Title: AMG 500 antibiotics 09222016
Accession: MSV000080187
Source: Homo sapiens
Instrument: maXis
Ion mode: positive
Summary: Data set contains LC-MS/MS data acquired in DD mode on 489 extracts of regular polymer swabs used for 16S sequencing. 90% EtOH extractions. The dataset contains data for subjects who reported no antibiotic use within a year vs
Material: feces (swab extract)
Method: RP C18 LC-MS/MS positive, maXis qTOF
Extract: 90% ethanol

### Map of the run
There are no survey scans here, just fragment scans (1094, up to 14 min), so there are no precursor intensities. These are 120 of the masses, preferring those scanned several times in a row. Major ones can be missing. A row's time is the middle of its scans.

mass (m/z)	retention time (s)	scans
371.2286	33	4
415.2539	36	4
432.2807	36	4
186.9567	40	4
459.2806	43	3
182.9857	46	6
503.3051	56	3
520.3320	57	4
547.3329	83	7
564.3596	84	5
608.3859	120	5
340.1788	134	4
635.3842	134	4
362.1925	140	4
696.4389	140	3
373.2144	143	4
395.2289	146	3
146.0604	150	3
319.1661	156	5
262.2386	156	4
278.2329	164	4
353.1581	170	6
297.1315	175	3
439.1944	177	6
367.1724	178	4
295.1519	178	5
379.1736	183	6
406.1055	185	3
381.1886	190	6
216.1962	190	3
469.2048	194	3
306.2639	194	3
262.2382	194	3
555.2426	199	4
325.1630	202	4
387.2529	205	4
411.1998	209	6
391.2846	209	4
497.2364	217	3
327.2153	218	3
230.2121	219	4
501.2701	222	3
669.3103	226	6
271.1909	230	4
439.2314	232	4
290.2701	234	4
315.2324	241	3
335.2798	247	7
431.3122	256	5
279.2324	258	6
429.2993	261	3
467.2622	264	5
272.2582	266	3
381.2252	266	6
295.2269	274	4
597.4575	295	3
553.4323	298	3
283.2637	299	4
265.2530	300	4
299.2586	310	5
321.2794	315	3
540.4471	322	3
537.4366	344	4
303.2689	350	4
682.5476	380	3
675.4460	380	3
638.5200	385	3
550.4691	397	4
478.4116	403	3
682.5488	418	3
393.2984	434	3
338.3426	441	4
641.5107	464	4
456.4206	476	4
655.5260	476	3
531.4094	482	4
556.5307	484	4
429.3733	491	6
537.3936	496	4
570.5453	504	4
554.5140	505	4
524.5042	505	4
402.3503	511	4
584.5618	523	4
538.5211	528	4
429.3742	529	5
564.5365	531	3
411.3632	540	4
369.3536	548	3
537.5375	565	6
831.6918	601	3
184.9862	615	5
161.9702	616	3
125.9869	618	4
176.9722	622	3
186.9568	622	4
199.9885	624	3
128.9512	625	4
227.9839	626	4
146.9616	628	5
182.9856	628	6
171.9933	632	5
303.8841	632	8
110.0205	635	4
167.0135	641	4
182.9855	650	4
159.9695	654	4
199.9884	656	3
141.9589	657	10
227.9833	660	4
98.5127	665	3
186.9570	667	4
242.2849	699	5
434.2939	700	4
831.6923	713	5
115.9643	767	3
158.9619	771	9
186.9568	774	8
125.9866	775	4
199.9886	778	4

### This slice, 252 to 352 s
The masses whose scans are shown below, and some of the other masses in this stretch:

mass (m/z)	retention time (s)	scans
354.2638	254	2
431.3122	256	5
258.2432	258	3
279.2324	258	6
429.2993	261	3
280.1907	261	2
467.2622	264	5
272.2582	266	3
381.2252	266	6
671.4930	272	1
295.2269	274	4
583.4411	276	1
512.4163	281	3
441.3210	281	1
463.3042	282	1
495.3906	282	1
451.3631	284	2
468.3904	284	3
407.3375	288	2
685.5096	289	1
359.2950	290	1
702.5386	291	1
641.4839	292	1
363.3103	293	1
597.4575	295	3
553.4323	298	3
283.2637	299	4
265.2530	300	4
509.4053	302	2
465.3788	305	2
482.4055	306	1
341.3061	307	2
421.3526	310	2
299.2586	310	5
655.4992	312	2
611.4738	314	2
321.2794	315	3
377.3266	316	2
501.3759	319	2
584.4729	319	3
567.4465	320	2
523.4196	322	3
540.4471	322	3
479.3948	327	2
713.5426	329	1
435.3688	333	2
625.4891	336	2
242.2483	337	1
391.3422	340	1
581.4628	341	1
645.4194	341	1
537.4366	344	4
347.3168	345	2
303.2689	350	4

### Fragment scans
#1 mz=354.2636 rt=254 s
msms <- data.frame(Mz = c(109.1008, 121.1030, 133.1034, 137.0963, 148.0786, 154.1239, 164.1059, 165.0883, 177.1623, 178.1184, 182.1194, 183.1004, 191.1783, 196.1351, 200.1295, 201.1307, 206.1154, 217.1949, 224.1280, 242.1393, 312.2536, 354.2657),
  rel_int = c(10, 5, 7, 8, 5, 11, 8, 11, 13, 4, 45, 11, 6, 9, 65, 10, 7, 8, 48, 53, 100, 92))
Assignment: The ion is C20H36NO4+.
Peak assignments:
354.2657: precursor
312.2536: C18H34NO3+
242.1393: C12H20NO4+
224.1280: C12H18NO3+
217.1949: C16H25+
200.1295: C10H18NO3+
196.1351: C11H18NO2+
154.1239: C9H16NO+
137.0963: C9H13O+
109.1008: C8H13+

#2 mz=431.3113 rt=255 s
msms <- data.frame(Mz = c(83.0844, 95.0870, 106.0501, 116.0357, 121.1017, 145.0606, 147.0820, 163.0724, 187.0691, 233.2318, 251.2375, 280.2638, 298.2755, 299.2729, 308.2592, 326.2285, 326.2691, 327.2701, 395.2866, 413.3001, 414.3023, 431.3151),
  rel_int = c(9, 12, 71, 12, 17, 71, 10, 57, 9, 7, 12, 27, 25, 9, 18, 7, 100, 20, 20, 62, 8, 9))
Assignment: Likely formula C22H42N2O6 ([M+H]+, ion C22H43N2O6+). Likely class: Carboxylic acids and derivatives.
Ranked candidates for C22H42N2O6 [M+H]+:
46% N-3-hydroxy-13-methyl-hexadecanoyl glycyl-serine, CC(C)CCCCCCCCCCCC(O)CC(=O)NCC(=O)NC(CO)C(=O)O
4% CCCCCCCCCCCCCCC(O)CC(=O)NCC(=O)NC(CO)C(=O)O (in silico)
50% not listed
Peak assignments:
431.3151: precursor
413.3001: C22H41N2O5+
326.2691: C19H36NO3+
308.2592: C19H34NO2+
298.2755: C18H36NO2+
280.2638: C18H34NO+
251.2375: C17H31O+
163.0724: C5H11N2O4+
145.0606: C5H9N2O3+
121.1017: C9H13+
106.0501: C3H8NO3+

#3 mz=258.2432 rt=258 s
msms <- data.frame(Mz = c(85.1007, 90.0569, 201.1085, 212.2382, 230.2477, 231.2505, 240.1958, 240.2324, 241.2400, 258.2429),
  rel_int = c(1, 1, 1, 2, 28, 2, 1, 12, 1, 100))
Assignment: Likely formula C15H31NO2 ([M+H]+, ion C15H32NO2+).
Peak assignments:
258.2429: precursor
240.2324: C15H30NO+
230.2477: C14H32NO+
212.2382: C14H30N+

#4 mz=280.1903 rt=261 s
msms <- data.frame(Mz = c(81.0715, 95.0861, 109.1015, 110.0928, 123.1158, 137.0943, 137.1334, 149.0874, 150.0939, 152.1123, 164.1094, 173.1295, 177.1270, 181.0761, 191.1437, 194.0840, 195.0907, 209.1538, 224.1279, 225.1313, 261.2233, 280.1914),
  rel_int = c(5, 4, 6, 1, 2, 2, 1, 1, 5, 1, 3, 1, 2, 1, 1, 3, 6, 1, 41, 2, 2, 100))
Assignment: Likely formula C16H25NO3 ([M+H]+, ion C16H26NO3+).
Peak assignments:
280.1914: precursor
224.1279: C12H18NO3+
195.0907: C10H13NO3+•
177.1270: C12H17O+
109.1015: C8H13+
95.0861: C7H11+

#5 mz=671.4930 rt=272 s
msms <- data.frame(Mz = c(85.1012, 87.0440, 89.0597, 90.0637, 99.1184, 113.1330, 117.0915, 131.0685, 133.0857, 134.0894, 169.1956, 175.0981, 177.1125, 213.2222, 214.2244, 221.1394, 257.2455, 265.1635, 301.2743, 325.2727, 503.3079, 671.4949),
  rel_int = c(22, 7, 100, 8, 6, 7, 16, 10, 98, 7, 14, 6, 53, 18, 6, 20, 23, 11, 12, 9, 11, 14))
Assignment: Likely formula C34H70O12 ([M+H]+, ion C34H71O12+). Likely class: Organooxygen compounds.
Ranked candidates for C34H70O12 [M+H]+:
45% CCCCCCCCCCCCOCCOCCOCCOCCOCCOCCOCCOCCOCCOCCOCCO
55% not listed
Peak assignments:
671.4949: precursor
503.3079: C22H47O12+
325.2727: C20H37O3+
301.2743: C18H37O3+
221.1394: C10H21O5+
213.2222: C14H29O+
177.1125: C8H17O4+
175.0981: C8H15O4+
169.1956: C12H25+
133.0857: C6H13O3+
117.0915: C6H13O2+
113.1330: C8H17+
89.0597: C4H9O2+
87.0440: C4H7O2+
85.1012: C6H13+

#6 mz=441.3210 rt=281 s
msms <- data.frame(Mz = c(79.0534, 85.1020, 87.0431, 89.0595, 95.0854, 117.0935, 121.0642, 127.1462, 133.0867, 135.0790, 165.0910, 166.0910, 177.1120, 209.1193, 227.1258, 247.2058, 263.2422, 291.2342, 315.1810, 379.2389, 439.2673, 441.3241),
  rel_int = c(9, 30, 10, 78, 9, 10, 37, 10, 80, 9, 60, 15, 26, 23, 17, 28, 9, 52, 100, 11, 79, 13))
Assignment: Likely formula C25H44O6 ([M+H]+, ion C25H45O6+). Likely class: Benzene and substituted derivatives.
Ranked candidates for C25H44O6 [M+H]+:
23% CCCCCCC(C)(C)c1ccc(OCCOCCOCCOCCOCCO)cc1
22% CCCCCCCCCc1ccc(OCCOCCOCCOCCOCCO)cc1
55% not listed
Peak assignments:
441.3241: precursor
315.1810: C16H27O6+
291.2342: C19H31O2+
247.2058: C17H27O+
165.0910: C10H13O2+
121.0642: C8H9O+
95.0854: C7H11+
85.1020: C6H13+

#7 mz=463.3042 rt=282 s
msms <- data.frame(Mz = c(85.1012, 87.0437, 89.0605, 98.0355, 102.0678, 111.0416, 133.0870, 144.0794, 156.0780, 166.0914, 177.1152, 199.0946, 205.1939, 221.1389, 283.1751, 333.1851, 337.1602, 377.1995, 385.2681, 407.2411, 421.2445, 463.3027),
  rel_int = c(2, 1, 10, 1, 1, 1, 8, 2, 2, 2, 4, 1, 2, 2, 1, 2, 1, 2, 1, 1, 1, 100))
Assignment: Appears at about the same time as scan 6, and together they fit one molecule, C25H44O6, as [M+H]+ there and [M+Na]+ here. So this ion is probably C25H44NaO6+.
Peak assignments:
463.3027: precursor
407.2411: C21H36NaO6+
199.0946: C8H16NaO4+
111.0416: C4H8NaO2+
87.0437: C4H7O2+
85.1012: C6H13+

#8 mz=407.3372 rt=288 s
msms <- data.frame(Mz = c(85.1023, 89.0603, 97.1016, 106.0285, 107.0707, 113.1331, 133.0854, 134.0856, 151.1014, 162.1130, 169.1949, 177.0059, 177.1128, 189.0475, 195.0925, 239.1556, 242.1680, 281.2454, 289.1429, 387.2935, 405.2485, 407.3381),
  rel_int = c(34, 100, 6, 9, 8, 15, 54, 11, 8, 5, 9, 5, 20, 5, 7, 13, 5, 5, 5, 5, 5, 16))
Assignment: Level 3: C22H46O6 | [M+H]+ | Laureth-5 or isomer | CCCCCCCCCCCCOCCOCCOCCOCCOCCO Chain, branch and double-bond positions are not determined. Class: Organic oxygen compounds > Organooxygen compounds.
Peak assignments:
407.3381: precursor
169.1949: C12H25+
113.1331: C8H17+
97.1016: C7H13+
85.1023: C6H13+

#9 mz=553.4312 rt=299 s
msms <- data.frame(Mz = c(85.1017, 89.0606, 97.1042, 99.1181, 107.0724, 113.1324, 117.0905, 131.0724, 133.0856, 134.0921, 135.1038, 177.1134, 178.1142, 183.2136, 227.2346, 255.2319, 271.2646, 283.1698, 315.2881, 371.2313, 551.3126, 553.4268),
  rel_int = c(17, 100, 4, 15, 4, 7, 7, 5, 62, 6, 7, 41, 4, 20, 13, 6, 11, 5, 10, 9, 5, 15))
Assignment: Likely formula C29H60O9 ([M+H]+, ion C29H61O9+). Likely class: Organooxygen compounds.
Ranked candidates for C29H60O9 [M+H]+:
22% CCCCCCCCCCCCCOCCOCCOCCOCCOCCOCCOCCOCCO
3% CC(C)CCCCCCCCCCOCCOCCOCCOCCOCCOCCOCCOCCO
75% not listed
Peak assignments:
553.4268: precursor
271.2646: C17H35O2+
255.2319: C16H31O2+
177.1134: C8H17O4+
133.0856: C6H13O3+
117.0905: C6H13O2+
113.1324: C8H17+
99.1181: C7H15+
89.0606: C4H9O2+
85.1017: C6H13+

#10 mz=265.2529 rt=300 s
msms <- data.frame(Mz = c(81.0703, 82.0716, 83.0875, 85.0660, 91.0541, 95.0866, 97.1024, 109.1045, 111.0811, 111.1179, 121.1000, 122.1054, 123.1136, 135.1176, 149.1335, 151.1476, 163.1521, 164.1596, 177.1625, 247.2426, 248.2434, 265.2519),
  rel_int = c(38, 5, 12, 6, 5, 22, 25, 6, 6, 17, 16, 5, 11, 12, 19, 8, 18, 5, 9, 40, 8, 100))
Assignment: The ion is C18H33O+. Likely class: Fatty Acyls.
Peak assignments:
265.2519: precursor
247.2426: C18H31+
151.1476: C11H19+
149.1335: C11H17+
135.1176: C10H15+
111.1179: C8H15+
111.0811: C7H11O+
97.1024: C7H13+
95.0866: C7H11+
91.0541: C7H7+
85.0660: C5H9O+
81.0703: C6H9+

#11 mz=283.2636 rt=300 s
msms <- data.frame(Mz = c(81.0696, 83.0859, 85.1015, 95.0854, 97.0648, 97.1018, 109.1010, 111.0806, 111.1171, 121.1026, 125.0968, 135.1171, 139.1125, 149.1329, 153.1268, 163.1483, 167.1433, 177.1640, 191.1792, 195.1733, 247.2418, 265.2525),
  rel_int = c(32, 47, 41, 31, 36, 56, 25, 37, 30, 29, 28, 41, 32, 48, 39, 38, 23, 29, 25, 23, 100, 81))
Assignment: The ion is C18H35O2+.
Peak assignments:
265.2525: C18H33O+
247.2418: C18H31+
167.1433: C11H19O+
153.1268: C10H17O+
149.1329: C11H17+
139.1125: C9H15O+
135.1171: C10H15+
125.0968: C8H13O+
121.1026: C9H13+
111.1171: C8H15+
111.0806: C7H11O+
109.1010: C8H13+
97.1018: C7H13+
97.0648: C6H9O+
95.0854: C7H11+
85.1015: C6H13+
83.0859: C6H11+
81.0696: C6H9+

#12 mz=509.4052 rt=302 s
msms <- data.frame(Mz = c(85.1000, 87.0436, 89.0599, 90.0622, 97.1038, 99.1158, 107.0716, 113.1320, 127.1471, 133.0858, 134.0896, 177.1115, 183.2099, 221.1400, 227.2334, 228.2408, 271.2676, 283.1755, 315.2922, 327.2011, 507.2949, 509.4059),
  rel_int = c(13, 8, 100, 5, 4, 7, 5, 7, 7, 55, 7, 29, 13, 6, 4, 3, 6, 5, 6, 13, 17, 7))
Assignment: Likely formula C27H56O8 ([M+H]+, ion C27H57O8+). Likely class: Organooxygen compounds.
Ranked candidates for C27H56O8 [M+H]+:
13% CCCCCCCCCCCCCOCCOCCOCCOCCOCCOCCOCCO
9% CC(C)CCCCCCCCCCOCCOCCOCCOCCOCCOCCOCCO
78% not listed
Peak assignments:
509.4059: precursor
327.2011: C14H31O8+
315.2922: C19H39O3+
283.1755: C12H27O7+
113.1320: C8H17+
107.0716: C4H11O3+
87.0436: C4H7O2+

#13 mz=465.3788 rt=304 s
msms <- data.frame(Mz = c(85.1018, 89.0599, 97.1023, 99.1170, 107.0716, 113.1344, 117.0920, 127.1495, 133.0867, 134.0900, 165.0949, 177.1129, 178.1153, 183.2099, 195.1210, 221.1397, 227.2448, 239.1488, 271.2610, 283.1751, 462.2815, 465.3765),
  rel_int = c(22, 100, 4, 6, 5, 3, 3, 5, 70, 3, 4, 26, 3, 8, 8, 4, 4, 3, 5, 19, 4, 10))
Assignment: Likely formula C25H52O7 ([M+H]+, ion C25H53O7+). Likely class: Organooxygen compounds.
Peak assignments:
465.3765: precursor
283.1751: C12H27O7+
127.1495: C9H19+
107.0716: C4H11O3+
99.1170: C7H15+
85.1018: C6H13+

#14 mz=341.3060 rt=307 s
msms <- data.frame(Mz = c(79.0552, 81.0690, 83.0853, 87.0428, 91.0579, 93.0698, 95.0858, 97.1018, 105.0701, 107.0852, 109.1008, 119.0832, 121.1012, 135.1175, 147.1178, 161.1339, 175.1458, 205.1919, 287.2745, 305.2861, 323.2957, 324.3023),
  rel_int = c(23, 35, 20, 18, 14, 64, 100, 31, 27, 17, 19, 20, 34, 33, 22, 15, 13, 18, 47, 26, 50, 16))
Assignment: Likely formula C21H40O3 ([M+H]+, ion C21H41O3+).
Ranked candidates for C21H40O3 [M+H]+:
27% henicosa-12,15-diene-1,2,4-triol, CCCCCC=CCC=CCCCCCCCC(O)CC(O)CO
5% henicosa-12,15-diene-1,2,3-triol, CCCCCC=CCC=CCCCCCCCCC(O)C(O)CO
68% not listed
Peak assignments:
323.2957: C21H39O2+
305.2861: C21H37O+
287.2745: C21H35+
161.1339: C12H17+
147.1178: C11H15+
135.1175: C10H15+
121.1012: C9H13+
109.1008: C8H13+
107.0852: C8H11+
105.0701: C8H9+
97.1018: C7H13+
95.0858: C7H11+
93.0698: C7H9+
83.0853: C6H11+
81.0690: C6H9+
79.0552: C6H7+

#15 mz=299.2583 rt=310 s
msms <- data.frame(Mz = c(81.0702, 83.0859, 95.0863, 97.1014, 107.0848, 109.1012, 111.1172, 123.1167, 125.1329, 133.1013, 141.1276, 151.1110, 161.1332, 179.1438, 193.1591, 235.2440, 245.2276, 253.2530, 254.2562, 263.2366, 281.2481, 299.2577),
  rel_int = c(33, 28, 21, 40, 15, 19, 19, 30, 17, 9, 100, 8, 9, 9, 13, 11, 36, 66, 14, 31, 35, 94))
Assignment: The ion is C18H35O3+. Likely class: Fatty Acyls.
Peak assignments:
299.2577: precursor
281.2481: C18H33O2+
263.2366: C18H31O+
253.2530: C17H33O+
245.2276: C18H29+
235.2440: C17H31+
161.1332: C12H17+
141.1276: C9H17O+
133.1013: C10H13+
125.1329: C9H17+
123.1167: C9H15+
111.1172: C8H15+
109.1012: C8H13+
107.0848: C8H11+
97.1014: C7H13+
95.0863: C7H11+
83.0859: C6H11+
81.0702: C6H9+

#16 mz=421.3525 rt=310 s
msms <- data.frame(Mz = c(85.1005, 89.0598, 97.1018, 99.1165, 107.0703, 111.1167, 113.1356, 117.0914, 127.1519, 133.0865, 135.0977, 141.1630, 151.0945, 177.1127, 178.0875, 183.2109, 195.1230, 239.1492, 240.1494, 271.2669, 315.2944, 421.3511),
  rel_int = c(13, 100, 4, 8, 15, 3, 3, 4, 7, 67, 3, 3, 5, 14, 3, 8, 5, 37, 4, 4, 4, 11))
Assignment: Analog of Laureth-5 (CCCCCCCCCCCCOCCOCCOCCOCCOCCO); mass difference +14.0157, +CH2. Likely C23H48O6, observed as [M+H]+. Probably one more CH2 (methylated form or homolog); the site is not known. The scaffold is a hypothesis.
Peak assignments:
421.3511: precursor
239.1492: C10H23O6+
195.1230: C8H19O5+
183.2109: C13H27+
117.0914: C6H13O2+
111.1167: C8H15+
99.1165: C7H15+
97.1018: C7H13+
85.1005: C6H13+

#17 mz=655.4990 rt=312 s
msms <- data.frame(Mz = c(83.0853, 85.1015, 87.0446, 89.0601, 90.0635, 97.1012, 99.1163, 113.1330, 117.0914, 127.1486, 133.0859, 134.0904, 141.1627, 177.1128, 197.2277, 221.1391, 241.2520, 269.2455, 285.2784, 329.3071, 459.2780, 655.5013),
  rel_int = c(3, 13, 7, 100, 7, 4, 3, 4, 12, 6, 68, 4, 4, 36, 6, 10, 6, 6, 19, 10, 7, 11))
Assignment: Likely formula C34H70O11 ([M+H]+, ion C34H71O11+). Likely class: Organooxygen compounds.
Ranked candidates for C34H70O11 [M+H]+:
47% CCCCCCCCCCCCCCOCCOCCOCCOCCOCCOCCOCCOCCOCCOCCO
53% not listed
Peak assignments:
655.5013: precursor
329.3071: C20H41O3+
285.2784: C18H37O2+
241.2520: C16H33O+
221.1391: C10H21O5+
197.2277: C14H29+
177.1128: C8H17O4+
133.0859: C6H13O3+
127.1486: C9H19+
117.0914: C6H13O2+
113.1330: C8H17+
97.1012: C7H13+
89.0601: C4H9O2+
87.0446: C4H7O2+
85.1015: C6H13+

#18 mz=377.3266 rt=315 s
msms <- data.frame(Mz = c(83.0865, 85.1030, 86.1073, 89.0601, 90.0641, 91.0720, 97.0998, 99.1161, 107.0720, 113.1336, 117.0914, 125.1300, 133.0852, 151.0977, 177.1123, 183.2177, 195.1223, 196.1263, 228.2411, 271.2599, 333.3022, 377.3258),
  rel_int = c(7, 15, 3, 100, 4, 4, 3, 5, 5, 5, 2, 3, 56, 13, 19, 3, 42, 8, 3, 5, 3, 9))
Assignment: Likely formula C21H44O5 ([M+H]+, ion C21H45O5+). Likely class: Organooxygen compounds.
Ranked candidates for C21H44O5 [M+H]+:
43% 2-[2-[2-(2-tridecoxyethoxy)ethoxy]ethoxy]ethanol, CCCCCCCCCCCCCOCCOCCOCCOCCO
5% 2-[2-[2-[2-(11-methyldodecoxy)ethoxy]ethoxy]ethoxy]ethanol, CC(C)CCCCCCCCCCOCCOCCOCCOCCO
52% not listed
Peak assignments:
377.3258: precursor
195.1223: C8H19O5+
151.0977: C6H15O4+
113.1336: C8H17+
99.1161: C7H15+
83.0865: C6H11+

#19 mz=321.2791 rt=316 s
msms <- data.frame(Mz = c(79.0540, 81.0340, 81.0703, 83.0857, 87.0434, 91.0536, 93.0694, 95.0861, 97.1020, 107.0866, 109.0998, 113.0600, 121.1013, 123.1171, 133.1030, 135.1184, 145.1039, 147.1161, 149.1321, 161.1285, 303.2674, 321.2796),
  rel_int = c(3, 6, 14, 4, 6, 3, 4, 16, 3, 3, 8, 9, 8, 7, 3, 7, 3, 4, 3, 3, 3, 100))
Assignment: The ion is C21H37O2+.
Peak assignments:
321.2796: precursor
303.2674: C21H35O+
149.1321: C11H17+
123.1171: C9H15+
121.1013: C9H13+
113.0600: C6H9O2+
107.0866: C8H11+
97.1020: C7H13+
95.0861: C7H11+
93.0694: C7H9+
91.0536: C7H7+
87.0434: C4H7O2+
83.0857: C6H11+
81.0703: C6H9+
81.0340: C5H5O+
79.0540: C6H7+

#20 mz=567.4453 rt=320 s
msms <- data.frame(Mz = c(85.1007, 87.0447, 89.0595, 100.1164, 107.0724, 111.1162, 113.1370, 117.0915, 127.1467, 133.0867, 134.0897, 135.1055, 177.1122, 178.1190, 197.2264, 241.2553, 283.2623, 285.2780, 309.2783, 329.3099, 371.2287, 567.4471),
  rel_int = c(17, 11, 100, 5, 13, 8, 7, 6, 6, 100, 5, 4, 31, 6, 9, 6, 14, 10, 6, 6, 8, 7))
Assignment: Likely formula C30H62O9 ([M+H]+, ion C30H63O9+). Likely class: Organooxygen compounds.
Ranked candidates for C30H62O9 [M+H]+:
49% CCCCCCCCCCCCCCOCCOCCOCCOCCOCCOCCOCCOCCO
51% not listed
Peak assignments:
567.4471: precursor
371.2287: C16H35O9+
309.2783: C20H37O2+
285.2780: C18H37O2+
283.2623: C18H35O2+
197.2264: C14H29+
177.1122: C8H17O4+
133.0867: C6H13O3+
117.0915: C6H13O2+
111.1162: C8H15+
89.0595: C4H9O2+
87.0447: C4H7O2+
85.1007: C6H13+

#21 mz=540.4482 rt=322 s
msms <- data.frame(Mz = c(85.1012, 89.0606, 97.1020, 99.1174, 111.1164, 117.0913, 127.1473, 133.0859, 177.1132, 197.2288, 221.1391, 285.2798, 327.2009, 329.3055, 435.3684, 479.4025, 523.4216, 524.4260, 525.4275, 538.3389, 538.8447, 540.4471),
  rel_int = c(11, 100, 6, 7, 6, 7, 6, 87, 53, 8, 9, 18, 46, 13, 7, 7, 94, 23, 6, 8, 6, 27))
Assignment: Tentatively CCCCCCCCCCCCCCOCCOCCOCCOCCOCCOCCOCCO or a related isomer (C28H58O8, [M+NH4]+). Likely class: Organooxygen compounds.
Peak assignments:
540.4471: precursor
523.4216: C28H59O8+
435.3684: C24H51O6+
327.2009: C14H31O8+
285.2798: C18H37O2+
117.0913: C6H13O2+
111.1164: C8H15+
99.1174: C7H15+
97.1020: C7H13+
85.1012: C6H13+

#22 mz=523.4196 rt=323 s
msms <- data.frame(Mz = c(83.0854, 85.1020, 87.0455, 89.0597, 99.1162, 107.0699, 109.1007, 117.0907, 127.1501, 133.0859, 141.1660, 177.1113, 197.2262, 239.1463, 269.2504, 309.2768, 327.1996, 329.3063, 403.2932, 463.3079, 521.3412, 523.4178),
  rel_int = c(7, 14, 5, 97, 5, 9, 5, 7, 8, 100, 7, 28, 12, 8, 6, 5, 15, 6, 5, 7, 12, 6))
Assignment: Appears at about the same time as scan 21, and the two masses fit one molecule, C28H58O8, as [M+NH4]+ there and [M+H]+ here. So this ion is probably C28H59O8+.
Ranked candidates for C28H58O8 [M+H]+:
45% CCCCCCCCCCCCCCOCCOCCOCCOCCOCCOCCOCCO
55% not listed
Peak assignments:
523.4178: precursor
329.3063: C20H41O3+
197.2262: C14H29+
117.0907: C6H13O2+
109.1007: C8H13+
107.0699: C4H11O3+
99.1162: C7H15+
85.1020: C6H13+
83.0854: C6H11+

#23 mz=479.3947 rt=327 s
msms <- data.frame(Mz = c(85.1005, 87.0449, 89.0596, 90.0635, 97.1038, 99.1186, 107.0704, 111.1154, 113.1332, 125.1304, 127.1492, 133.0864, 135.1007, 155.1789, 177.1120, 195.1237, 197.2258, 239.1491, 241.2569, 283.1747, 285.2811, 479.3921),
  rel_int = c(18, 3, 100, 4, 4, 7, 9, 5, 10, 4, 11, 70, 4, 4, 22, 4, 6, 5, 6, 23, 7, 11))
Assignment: Likely formula C26H54O7 ([M+H]+, ion C26H55O7+). Likely class: Organooxygen compounds.
Ranked candidates for C26H54O7 [M+H]+:
47% 3,6,9,12,15,18-Hexaoxadotriacontan-1-ol, CCCCCCCCCCCCCCOCCOCCOCCOCCOCCOCCO
53% not listed
Peak assignments:
479.3921: precursor
285.2811: C18H37O2+
283.1747: C12H27O7+
239.1491: C10H23O6+
197.2258: C14H29+
127.1492: C9H19+
113.1332: C8H17+
107.0704: C4H11O3+
85.1005: C6H13+

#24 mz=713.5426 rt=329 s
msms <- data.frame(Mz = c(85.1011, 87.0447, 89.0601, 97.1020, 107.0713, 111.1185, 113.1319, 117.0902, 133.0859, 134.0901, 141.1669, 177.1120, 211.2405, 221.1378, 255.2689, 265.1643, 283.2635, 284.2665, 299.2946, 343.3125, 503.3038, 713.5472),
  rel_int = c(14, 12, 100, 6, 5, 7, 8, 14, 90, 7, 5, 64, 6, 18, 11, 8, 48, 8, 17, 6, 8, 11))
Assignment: Likely formula C37H76O12 ([M+H]+, ion C37H77O12+). Likely class: Organooxygen compounds.
Ranked candidates for C37H76O12 [M+H]+:
43% CCCCCCCCCCCCCCCOCCOCCOCCOCCOCCOCCOCCOCCOCCOCCOCCO
57% not listed
Peak assignments:
713.5472: precursor
299.2946: C19H39O2+
283.2635: C18H35O2+
265.1643: C12H25O6+
255.2689: C17H35O+
221.1378: C10H21O5+
177.1120: C8H17O4+
133.0859: C6H13O3+
113.1319: C8H17+
107.0713: C4H11O3+
97.1020: C7H13+
89.0601: C4H9O2+
87.0447: C4H7O2+
85.1011: C6H13+

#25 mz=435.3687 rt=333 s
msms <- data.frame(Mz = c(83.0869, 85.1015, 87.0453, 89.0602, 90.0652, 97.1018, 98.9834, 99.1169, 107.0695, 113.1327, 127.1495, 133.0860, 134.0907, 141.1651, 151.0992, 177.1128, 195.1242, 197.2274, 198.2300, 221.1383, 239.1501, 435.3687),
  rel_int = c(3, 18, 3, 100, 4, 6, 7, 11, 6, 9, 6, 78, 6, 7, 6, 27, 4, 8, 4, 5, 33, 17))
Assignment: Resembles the [M+H]+ spectrum of Laureth-5 (CCCCCCCCCCCCOCCOCCOCCOCCOCCO, m/z 407.3367); the precursor differs by +C2H4. Formula C24H50O6, [M+H]+. Suggests C2H4 more (chain two carbons longer, or two methyls). The formula is firmer than the structure.
Peak assignments:
435.3687: precursor
239.1501: C10H23O6+
197.2274: C14H29+
195.1242: C8H19O5+
141.1651: C10H21+
127.1495: C9H19+
113.1327: C8H17+
99.1169: C7H15+
97.1018: C7H13+
85.1015: C6H13+

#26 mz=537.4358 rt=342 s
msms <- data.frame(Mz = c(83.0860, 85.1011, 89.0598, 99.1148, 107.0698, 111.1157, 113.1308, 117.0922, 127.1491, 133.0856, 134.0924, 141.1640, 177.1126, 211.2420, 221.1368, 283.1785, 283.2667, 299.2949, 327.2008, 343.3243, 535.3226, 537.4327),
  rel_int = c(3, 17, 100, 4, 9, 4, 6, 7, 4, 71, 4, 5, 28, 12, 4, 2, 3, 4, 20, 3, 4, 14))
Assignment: Likely formula C29H60O8 ([M+H]+, ion C29H61O8+). Likely class: Organooxygen compounds.
Ranked candidates for C29H60O8 [M+H]+:
37% CCCCCCCCCCCCCCCOCCOCCOCCOCCOCCOCCOCCO
3% CC(C)CCCC(C)CCCC(C)CCOCCOCCOCCOCCOCCOCCOCCO
60% not listed
Peak assignments:
537.4327: precursor
327.2008: C14H31O8+
299.2949: C19H39O2+
211.2420: C15H31+
141.1640: C10H21+
127.1491: C9H19+
117.0922: C6H13O2+
107.0698: C4H11O3+
85.1011: C6H13+

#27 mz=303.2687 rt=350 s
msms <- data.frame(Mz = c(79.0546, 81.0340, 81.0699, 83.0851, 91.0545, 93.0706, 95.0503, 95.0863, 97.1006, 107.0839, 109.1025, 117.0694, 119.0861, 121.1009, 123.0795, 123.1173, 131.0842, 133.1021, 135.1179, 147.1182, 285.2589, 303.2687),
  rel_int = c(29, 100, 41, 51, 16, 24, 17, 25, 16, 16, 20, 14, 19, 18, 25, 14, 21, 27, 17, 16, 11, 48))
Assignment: The ion is C21H35O+.
Ranked candidates for C21H34O [M+H]+:
11% 2-[(8Z,11Z)-heptadeca-8,11-dienyl]furan, CCCCCC=CCC=CCCCCCCCc1ccco1
89% not listed
Peak assignments:
303.2687: precursor
285.2589: C21H33+
147.1182: C11H15+
135.1179: C10H15+
133.1021: C10H13+
123.1173: C9H15+
121.1009: C9H13+
119.0861: C9H11+
117.0694: C9H9+
109.1025: C8H13+
97.1006: C7H13+
95.0863: C7H11+
95.0503: C6H7O+
93.0706: C7H9+
91.0545: C7H7+
83.0851: C6H11+
81.0699: C6H9+
81.0340: C5H5O+
79.0546: C6H7+

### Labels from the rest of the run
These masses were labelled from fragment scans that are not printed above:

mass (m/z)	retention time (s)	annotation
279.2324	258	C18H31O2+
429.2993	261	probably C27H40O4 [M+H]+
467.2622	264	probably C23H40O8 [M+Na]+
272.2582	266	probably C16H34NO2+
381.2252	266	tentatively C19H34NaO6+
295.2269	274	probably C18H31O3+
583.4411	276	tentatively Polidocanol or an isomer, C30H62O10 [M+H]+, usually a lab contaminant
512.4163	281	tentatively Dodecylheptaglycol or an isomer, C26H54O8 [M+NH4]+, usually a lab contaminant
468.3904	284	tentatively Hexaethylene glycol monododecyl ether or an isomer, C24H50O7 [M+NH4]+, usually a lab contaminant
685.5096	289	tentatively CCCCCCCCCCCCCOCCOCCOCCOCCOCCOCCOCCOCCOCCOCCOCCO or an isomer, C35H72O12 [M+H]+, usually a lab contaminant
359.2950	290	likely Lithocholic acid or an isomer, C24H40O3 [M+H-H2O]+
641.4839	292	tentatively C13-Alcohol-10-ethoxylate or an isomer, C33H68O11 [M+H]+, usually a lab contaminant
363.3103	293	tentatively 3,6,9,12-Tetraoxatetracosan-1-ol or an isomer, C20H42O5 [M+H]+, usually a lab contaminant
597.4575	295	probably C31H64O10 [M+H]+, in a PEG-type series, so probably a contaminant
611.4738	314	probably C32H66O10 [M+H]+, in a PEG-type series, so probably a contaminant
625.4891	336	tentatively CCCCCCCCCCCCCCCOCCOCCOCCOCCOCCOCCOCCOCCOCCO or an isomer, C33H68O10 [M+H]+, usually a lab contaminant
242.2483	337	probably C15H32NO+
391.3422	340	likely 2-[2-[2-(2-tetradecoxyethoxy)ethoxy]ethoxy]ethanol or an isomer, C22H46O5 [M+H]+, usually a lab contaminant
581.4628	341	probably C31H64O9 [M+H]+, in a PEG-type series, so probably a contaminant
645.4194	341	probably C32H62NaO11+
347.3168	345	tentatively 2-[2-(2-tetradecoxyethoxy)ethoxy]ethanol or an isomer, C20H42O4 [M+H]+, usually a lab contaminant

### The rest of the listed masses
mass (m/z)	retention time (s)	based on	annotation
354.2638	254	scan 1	C20H36NO4+
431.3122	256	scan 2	probably C22H42N2O6 [M+H]+
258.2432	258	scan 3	probably C15H31NO2 [M+H]+
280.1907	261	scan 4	probably C16H25NO3 [M+H]+
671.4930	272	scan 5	probably C34H70O12 [M+H]+
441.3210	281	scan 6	probably C25H44O6 [M+H]+
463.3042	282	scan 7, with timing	probably [M+Na]+ of the molecule that gives 441.3210 (C25H44O6)
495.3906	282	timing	probably [M+H]+ of the molecule that gives 512.4163 (tentatively Dodecylheptaglycol or an isomer), usually a lab contaminant
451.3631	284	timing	probably [M+H]+ of the molecule that gives 468.3904 (tentatively Hexaethylene glycol monododecyl ether or an isomer), usually a lab contaminant
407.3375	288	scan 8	tentatively Laureth-5 or an isomer, C22H46O6 [M+H]+, usually a lab contaminant
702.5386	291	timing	probably [M+NH4]+ of the molecule that gives 685.5096 (C35H72O12), usually a lab contaminant
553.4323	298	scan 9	probably C29H60O9 [M+H]+, in a PEG-type series, so probably a contaminant
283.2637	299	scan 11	C18H35O2+
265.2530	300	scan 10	C18H33O+
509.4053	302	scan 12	probably C27H56O8 [M+H]+, in a PEG-type series, so probably a contaminant
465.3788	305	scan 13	probably C25H52O7 [M+H]+, in a PEG-type series, so probably a contaminant
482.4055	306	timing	probably [M+NH4]+ of the molecule that gives 465.3788 (C25H52O7), in a PEG-type series, so probably a contaminant
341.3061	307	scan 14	probably C21H40O3 [M+H]+
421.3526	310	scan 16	probably C23H48O6 [M+H]+, in a PEG-type series, so probably a contaminant
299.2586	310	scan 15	C18H35O3+
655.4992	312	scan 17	probably C34H70O11 [M+H]+, in a PEG-type series, so probably a contaminant
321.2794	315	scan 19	C21H37O2+
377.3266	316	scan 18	probably C21H44O5 [M+H]+, in a PEG-type series, so probably a contaminant
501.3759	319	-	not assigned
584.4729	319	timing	probably [M+NH4]+ of the molecule that gives 567.4465 (C30H62O9), in a PEG-type series, so probably a contaminant
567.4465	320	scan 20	probably C30H62O9 [M+H]+, in a PEG-type series, so probably a contaminant
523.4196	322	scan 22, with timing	probably [M+H]+ of the molecule that gives 540.4471 (tentatively CCCCCCCCCCCCCCOCCOCCOCCOCCOCCOCCOCCO or an isomer), usually a lab contaminant
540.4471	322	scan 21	tentatively CCCCCCCCCCCCCCOCCOCCOCCOCCOCCOCCOCCO or an isomer, C28H58O8 [M+NH4]+, usually a lab contaminant
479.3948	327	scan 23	probably C26H54O7 [M+H]+, in a PEG-type series, so probably a contaminant
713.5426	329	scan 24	probably C37H76O12 [M+H]+
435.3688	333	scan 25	probably C24H50O6 [M+H]+, in a PEG-type series, so probably a contaminant
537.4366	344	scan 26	probably C29H60O8 [M+H]+, in a PEG-type series, so probably a contaminant
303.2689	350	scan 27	C21H35O+

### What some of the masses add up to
- At 281 s, 2 masses probably come from one molecule, tentatively Dodecylheptaglycol or an isomer (C26H54O8), usually a lab contaminant: 512.4163 [M+NH4]+ and 495.3906 [M+H]+.
- At 281 s, 2 masses probably come from one molecule, C25H44O6: 441.3210 [M+H]+ and 463.3042 [M+Na]+.
- At 284 s, 2 masses probably come from one molecule, tentatively Hexaethylene glycol monododecyl ether or an isomer (C24H50O7), usually a lab contaminant: 468.3904 [M+NH4]+ and 451.3631 [M+H]+.
- At 289 s, 2 masses probably come from one molecule, tentatively CCCCCCCCCCCCCOCCOCCOCCOCCOCCOCCOCCOCCOCCOCCOCCO or an isomer (C35H72O12), usually a lab contaminant: 685.5096 [M+H]+ and 702.5386 [M+NH4]+.
- At 305 s, 2 masses probably come from one molecule, C25H52O7, in a PEG-type series, so probably a contaminant: 465.3788 [M+H]+ and 482.4055 [M+NH4]+.
- At 320 s, 2 masses probably come from one molecule, C30H62O9, in a PEG-type series, so probably a contaminant: 567.4465 [M+H]+ and 584.4729 [M+NH4]+.
- At 322 s, 2 masses probably come from one molecule, tentatively CCCCCCCCCCCCCCOCCOCCOCCOCCOCCOCCOCCO or an isomer (C28H58O8), usually a lab contaminant: 540.4471 [M+NH4]+ and 523.4196 [M+H]+.